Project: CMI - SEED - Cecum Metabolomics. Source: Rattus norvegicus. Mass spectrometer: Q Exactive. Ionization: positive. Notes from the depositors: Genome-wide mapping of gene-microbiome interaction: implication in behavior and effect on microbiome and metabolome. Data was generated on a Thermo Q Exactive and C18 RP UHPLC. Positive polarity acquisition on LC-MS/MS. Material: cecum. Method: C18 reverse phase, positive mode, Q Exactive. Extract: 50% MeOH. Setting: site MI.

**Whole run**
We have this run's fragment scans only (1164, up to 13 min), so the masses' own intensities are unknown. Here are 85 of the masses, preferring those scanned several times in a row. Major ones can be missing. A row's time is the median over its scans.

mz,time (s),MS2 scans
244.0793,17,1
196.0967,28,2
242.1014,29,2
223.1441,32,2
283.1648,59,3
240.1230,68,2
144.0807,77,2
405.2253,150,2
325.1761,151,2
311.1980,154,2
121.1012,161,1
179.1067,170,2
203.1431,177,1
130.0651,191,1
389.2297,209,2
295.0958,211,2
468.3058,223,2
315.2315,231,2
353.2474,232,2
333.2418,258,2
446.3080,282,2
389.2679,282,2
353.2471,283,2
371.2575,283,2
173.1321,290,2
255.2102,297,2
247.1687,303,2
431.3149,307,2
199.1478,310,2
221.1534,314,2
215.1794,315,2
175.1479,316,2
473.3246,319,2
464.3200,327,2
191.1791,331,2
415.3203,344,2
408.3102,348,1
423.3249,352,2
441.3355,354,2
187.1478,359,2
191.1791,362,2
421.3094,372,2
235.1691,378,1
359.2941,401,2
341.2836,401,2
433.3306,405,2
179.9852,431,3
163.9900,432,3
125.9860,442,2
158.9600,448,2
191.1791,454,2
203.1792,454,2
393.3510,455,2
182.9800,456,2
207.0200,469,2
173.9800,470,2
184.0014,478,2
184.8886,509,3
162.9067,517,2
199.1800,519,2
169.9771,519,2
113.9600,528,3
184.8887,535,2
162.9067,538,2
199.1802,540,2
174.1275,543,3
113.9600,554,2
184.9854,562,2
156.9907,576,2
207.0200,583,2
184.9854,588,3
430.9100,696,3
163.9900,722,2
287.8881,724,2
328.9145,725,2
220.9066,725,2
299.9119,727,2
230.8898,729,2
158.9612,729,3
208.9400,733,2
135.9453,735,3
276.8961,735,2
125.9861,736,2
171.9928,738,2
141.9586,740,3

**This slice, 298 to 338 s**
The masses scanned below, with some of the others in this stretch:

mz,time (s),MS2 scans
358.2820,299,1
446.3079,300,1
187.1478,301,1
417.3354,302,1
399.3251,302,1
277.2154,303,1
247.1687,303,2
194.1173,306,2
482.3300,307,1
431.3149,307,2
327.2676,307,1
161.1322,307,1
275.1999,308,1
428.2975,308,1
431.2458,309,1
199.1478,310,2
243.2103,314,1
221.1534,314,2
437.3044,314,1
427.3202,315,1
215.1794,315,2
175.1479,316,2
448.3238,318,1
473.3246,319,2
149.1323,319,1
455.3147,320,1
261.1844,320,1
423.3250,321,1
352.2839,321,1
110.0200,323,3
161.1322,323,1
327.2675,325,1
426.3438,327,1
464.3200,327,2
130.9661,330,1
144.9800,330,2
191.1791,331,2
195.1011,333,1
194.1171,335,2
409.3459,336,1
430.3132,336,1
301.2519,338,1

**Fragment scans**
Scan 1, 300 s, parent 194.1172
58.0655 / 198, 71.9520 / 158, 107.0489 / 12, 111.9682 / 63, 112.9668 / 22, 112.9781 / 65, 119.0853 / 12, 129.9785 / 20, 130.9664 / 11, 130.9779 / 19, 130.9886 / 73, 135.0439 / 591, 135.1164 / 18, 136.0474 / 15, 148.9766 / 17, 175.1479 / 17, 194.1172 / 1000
Likely formula C11H16NO2 ([M]+, ion C11H16NO2+). Estimated probability 0.81.
Chance of each structure for C11H16NO2 [M]+: (4-carboxyphenyl)methyl-trimethylazanium, C[N+](C)(C)Cc1ccc(C(=O)O)cc1: 48%; (3-carboxyphenyl)methyl-trimethylazanium, C[N+](C)(C)Cc1cccc(C(=O)O)c1: 3%; none of these: 49%
Peak assignments: 194.1172 = C11H16NO2+ precursor; 135.0439 = C8H7O2+; 58.0655 = C3H8N+

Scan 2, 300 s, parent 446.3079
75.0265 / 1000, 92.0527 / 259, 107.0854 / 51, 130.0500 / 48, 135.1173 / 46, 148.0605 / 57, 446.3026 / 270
Likely formula C27H43NO2S ([M+H]+, ion C27H44NO2S+). This scan alone may not settle the call. Estimated probability 0.73.
Chance of each structure for C27H43NO2S [M+H]+: COC12CCC(c3ccoc3)C1(C)CCC1C2CCC2CC(SCCCN)CCC21C: 36%; CNC(C)CSC1CCC2(C)C(CCC3C2CCC2(C)C(C4=CC(=O)OC4)CCC32)C1: 5%; none of these: 59%
Peak assignments: 135.1173 = C10H15+; 107.0854 = C8H11+; 92.0527 = C3H10NS+; 75.0265 = C3H7S+

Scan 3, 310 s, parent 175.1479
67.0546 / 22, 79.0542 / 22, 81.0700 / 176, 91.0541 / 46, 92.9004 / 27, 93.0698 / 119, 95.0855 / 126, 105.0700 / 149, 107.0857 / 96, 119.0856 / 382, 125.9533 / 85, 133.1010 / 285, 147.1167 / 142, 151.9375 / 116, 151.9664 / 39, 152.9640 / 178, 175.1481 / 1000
Composition C13H19+; not identified further. Estimated probability 1.00.
Peak assignments: 175.1481 = C13H19+ precursor; 147.1167 = C11H15+; 133.1010 = C10H13+; 119.0856 = C9H11+; 107.0857 = C8H11+; 105.0700 = C8H9+; 95.0855 = C7H11+; 93.0698 = C7H9+; 91.0541 = C7H7+; 81.0700 = C6H9+; 79.0542 = C6H7+; 67.0546 = C5H7+

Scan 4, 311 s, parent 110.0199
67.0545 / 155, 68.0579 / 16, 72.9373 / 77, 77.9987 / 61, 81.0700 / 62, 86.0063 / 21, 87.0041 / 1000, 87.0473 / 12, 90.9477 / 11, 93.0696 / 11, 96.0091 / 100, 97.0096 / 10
Formula: undetermined. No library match.

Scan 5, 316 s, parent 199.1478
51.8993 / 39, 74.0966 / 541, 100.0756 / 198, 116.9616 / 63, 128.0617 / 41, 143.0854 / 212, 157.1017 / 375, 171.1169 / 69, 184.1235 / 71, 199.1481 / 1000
Composition C15H19+; not identified further.

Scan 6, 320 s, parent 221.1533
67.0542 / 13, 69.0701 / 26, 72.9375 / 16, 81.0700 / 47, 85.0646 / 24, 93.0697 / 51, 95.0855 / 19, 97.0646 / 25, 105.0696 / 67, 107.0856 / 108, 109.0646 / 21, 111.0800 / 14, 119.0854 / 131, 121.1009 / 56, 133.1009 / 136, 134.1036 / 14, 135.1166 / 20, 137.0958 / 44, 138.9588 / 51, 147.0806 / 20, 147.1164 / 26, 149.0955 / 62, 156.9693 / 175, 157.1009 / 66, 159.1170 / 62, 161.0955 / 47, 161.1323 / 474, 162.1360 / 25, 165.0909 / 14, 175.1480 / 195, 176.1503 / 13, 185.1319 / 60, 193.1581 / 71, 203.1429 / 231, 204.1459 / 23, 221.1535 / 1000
Likely formula C14H20O2 ([M+H]+, ion C14H21O2+). Estimated probability 0.83.
Peak assignments: 221.1535 = C14H21O2+ precursor; 203.1429 = C14H19O+; 193.1581 = C13H21O+; 185.1319 = C14H17+; 175.1480 = C13H19+; 161.1323 = C12H17+; 161.0955 = C11H13O+; 159.1170 = C12H15+; 157.1009 = C12H13+; 149.0955 = C10H13O+; 147.1164 = C11H15+; 147.0806 = C10H11O+; 137.0958 = C9H13O+; 135.1166 = C10H15+; 133.1009 = C10H13+; 121.1009 = C9H13+; 119.0854 = C9H11+; 109.0646 = C7H9O+; 107.0856 = C8H11+; 105.0696 = C8H9+; 97.0646 = C6H9O+; 95.0855 = C7H11+; 93.0697 = C7H9+; 85.0646 = C5H9O+; 81.0700 = C6H9+; 69.0701 = C5H9+

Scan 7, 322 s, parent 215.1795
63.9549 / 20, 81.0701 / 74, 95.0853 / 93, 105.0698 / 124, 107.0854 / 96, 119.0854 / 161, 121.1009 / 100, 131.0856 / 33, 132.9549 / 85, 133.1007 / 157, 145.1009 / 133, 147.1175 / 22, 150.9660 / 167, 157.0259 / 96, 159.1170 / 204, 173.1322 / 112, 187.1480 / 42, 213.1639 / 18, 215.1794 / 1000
Tentative composition C16H23+. Estimated probability 0.77.
Peak assignments: 215.1794 = C16H23+ precursor; 187.1480 = C14H19+; 173.1322 = C13H17+; 159.1170 = C12H15+; 147.1175 = C11H15+; 145.1009 = C11H13+; 133.1007 = C10H13+; 131.0856 = C10H11+; 121.1009 = C9H13+; 119.0854 = C9H11+; 107.0854 = C8H11+; 105.0698 = C8H9+; 95.0853 = C7H11+; 81.0701 = C6H9+

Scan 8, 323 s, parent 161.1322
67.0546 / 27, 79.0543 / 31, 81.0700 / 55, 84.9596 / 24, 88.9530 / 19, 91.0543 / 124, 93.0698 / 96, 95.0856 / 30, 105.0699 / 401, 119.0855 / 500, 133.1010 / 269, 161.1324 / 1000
Composition C12H17+; not identified further. Estimated probability 0.99.
Peak assignments: 161.1324 = C12H17+ precursor; 133.1010 = C10H13+; 119.0855 = C9H11+; 105.0699 = C8H9+; 95.0856 = C7H11+; 93.0698 = C7H9+; 91.0543 = C7H7+; 81.0700 = C6H9+; 79.0543 = C6H7+; 67.0546 = C5H7+

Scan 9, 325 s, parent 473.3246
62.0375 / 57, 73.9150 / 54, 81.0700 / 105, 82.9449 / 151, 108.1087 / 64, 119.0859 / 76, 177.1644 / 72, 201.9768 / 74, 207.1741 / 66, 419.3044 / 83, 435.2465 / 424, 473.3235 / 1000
Tentative composition C29H45O5+. This scan alone may not settle the call.

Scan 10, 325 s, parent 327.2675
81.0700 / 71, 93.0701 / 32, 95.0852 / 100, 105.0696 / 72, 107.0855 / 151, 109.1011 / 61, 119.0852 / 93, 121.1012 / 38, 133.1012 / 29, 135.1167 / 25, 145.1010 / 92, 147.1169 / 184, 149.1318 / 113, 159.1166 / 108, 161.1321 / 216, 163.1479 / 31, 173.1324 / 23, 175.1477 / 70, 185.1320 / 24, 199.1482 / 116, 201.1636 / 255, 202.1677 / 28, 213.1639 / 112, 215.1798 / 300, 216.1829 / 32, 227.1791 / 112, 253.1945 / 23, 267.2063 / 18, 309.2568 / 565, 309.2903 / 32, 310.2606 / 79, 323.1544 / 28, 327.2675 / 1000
Composition C23H35O+; not identified further. Estimated probability 1.00.
Chance of each structure for C23H34O [M+H]+: C=C1C=CCC23CCC4C(CCC5CC(O)CCC54C)C2CCC13: 7%; C#CC(C)C1CCC2C3CC=C4CC(O)CCC4(C)C3CCC12C: 6%; CC1CC(O)CC2CCC3=C4CCC5CCCCC5C4=CCC3C12: 3%; none of these: 84%
Peak assignments: 327.2675 = C23H35O+ precursor; 309.2568 = C23H33+; 253.1945 = C19H25+; 227.1791 = C17H23+; 215.1798 = C16H23+; 213.1639 = C16H21+; 201.1636 = C15H21+; 199.1482 = C15H19+; 185.1320 = C14H17+; 175.1477 = C13H19+; 173.1324 = C13H17+; 163.1479 = C12H19+; 161.1321 = C12H17+; 159.1166 = C12H15+; 149.1318 = C11H17+; 147.1169 = C11H15+; 145.1010 = C11H13+; 135.1167 = C10H15+; 133.1012 = C10H13+; 121.1012 = C9H13+; 119.0852 = C9H11+; 109.1011 = C8H13+; 107.0855 = C8H11+; 105.0696 = C8H9+; 95.0852 = C7H11+; 93.0701 = C7H9+; 81.0700 = C6H9+

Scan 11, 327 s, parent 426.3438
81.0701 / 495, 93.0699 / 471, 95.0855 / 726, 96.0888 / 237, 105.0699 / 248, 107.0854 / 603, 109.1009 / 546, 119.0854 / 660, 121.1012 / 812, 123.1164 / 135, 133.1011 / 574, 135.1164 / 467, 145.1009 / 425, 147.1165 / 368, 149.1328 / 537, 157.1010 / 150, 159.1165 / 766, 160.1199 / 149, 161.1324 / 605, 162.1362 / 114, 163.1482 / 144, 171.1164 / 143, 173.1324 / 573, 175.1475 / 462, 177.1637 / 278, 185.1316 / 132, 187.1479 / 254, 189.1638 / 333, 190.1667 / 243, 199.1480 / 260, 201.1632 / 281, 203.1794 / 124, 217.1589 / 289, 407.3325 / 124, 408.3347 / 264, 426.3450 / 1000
Tentative composition C29H45O2+. The selected precursor is its M+1 isotope peak. Estimated probability 0.81.

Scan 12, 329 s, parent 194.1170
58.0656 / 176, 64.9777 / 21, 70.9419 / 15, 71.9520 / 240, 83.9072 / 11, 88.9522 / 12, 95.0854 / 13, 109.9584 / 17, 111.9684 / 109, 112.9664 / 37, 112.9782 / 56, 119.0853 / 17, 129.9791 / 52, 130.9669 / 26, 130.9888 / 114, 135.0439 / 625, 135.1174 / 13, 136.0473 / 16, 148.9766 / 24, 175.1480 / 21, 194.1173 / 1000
Likely formula C11H16NO2 ([M]+, ion C11H16NO2+). Estimated probability 0.81.
Chance of each structure for C11H16NO2 [M]+: (4-carboxyphenyl)methyl-trimethylazanium, C[N+](C)(C)Cc1ccc(C(=O)O)cc1: 48%; (3-carboxyphenyl)methyl-trimethylazanium, C[N+](C)(C)Cc1cccc(C(=O)O)c1: 3%; none of these: 49%
Peak assignments: 194.1173 = C11H16NO2+ precursor; 135.0439 = C8H7O2+; 58.0656 = C3H8N+

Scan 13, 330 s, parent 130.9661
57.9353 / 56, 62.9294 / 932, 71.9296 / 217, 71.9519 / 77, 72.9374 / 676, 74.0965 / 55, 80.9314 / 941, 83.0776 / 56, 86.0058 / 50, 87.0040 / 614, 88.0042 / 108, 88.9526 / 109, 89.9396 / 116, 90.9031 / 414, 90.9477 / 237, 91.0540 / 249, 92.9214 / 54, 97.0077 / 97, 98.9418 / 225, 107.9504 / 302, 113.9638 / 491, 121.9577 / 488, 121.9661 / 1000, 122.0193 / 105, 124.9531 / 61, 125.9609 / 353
Reads as inorganic or metal-containing ion. Estimated probability 0.80.

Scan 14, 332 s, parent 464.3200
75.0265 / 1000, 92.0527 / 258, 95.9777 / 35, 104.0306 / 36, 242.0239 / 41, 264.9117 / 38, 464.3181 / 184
Likely formula C27H45NO3S ([M+H]+, ion C27H46NO3S+). This scan alone may not settle the call. Estimated probability 0.78.
Chance of each structure for C27H45NO3S [M+H]+: CSCCNC(=O)CCC(C)C1CCC2C3C(=O)CC4CC(O)CCC4(C)C3CCC12C (in silico): 11%; none of these: 89%
Peak assignments: 464.3181 = C27H46NO3S+ precursor; 92.0527 = C3H10NS+; 75.0265 = C3H7S+

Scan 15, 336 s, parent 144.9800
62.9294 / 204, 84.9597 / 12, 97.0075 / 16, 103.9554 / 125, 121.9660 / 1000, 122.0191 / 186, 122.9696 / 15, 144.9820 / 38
Reads as inorganic or metal-containing ion. Estimated probability 0.80.

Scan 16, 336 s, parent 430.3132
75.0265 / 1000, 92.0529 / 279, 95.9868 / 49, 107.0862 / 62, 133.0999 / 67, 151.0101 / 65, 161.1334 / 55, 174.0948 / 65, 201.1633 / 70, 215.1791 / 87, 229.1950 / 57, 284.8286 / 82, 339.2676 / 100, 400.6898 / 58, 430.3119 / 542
Likely formula C27H47NO3S ([M+H-2H2O]+, ion C27H44NOS+). Estimated probability 0.77.
Chance of each structure for C27H47NO3S [M+H-2H2O]+: CSCCNC(=O)CCC(C)C1CCC2C3C(O)CC4CC(O)CCC4(C)C3CCC12C: 24%; CSCCNC(=O)CCC(C)C1CCC2C3CC(O)C4CC(O)CCC4(C)C3CCC12C (in silico): 11%; CSCCNC(=O)CCC(C)C1CCC2C3CCC4CC(O)CCC4(C)C3CC(O)C12C: 4%; none of these: 61%
Peak assignments: 430.3119 = C27H44NOS+ precursor; 339.2676 = C24H35O+; 229.1950 = C17H25+; 215.1791 = C16H23+; 201.1633 = C15H21+; 174.0948 = C8H16NOS+; 107.0862 = C8H11+; 92.0529 = C3H10NS+; 75.0265 = C3H7S+

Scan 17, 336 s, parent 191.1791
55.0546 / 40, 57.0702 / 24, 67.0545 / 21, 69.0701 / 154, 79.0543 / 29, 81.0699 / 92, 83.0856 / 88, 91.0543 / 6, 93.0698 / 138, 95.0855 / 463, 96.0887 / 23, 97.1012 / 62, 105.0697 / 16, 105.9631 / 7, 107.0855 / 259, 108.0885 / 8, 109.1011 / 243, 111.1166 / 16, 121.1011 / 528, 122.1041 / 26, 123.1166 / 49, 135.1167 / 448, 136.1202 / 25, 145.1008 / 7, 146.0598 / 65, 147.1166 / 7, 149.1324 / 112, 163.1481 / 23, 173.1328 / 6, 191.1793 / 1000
Composition C14H23+; not identified further. Estimated probability 1.00.
Peak assignments: 191.1793 = C14H23+ precursor; 163.1481 = C12H19+; 149.1324 = C11H17+; 135.1167 = C10H15+; 123.1166 = C9H15+; 121.1011 = C9H13+; 109.1011 = C8H13+; 107.0855 = C8H11+; 97.1012 = C7H13+; 95.0855 = C7H11+; 93.0698 = C7H9+; 83.0856 = C6H11+; 81.0699 = C6H9+; 79.0543 = C6H7+; 69.0701 = C5H9+; 57.0702 = C4H9+; 55.0546 = C4H7+

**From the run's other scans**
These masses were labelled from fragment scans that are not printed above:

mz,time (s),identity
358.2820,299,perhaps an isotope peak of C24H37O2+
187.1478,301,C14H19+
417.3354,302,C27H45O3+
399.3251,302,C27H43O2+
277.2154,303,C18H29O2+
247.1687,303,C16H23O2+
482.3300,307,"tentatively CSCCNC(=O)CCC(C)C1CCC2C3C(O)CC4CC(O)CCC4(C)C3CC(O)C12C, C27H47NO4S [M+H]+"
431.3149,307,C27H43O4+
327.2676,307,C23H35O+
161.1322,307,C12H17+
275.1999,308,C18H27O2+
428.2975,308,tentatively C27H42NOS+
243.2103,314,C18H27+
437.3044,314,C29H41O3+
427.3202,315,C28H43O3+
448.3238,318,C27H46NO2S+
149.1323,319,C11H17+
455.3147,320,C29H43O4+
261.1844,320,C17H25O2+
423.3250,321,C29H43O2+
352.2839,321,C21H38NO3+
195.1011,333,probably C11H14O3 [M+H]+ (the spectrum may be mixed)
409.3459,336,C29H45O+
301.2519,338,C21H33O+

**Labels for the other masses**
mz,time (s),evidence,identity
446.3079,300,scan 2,probably C27H43NO2S [M+H]+
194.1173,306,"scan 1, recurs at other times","probably C11H16NO2 [M]+ (perhaps background, or a peak's tail)"
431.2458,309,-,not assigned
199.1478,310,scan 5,probably C15H19+
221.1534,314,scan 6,probably C14H20O2 [M+H]+
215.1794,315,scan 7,tentatively C16H23+
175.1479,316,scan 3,C13H19+
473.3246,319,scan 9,tentatively C29H45O5+
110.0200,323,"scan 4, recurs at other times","not assigned (perhaps background, or a peak's tail)"
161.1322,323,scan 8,C12H17+
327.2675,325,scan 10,C23H35O+
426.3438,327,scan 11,perhaps an isotope peak of C29H45O2+
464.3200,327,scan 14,probably C27H45NO3S [M+H]+
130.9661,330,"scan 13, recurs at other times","probably an inorganic or metal-containing ion (perhaps background, or a peak's tail)"
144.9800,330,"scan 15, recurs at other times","probably an inorganic or metal-containing ion (perhaps background, or a peak's tail)"
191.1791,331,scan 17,C14H23+
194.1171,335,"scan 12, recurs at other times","probably C11H16NO2 [M]+ (perhaps background, or a peak's tail)"
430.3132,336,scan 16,probably C27H47NO3S [M+H-2H2O]+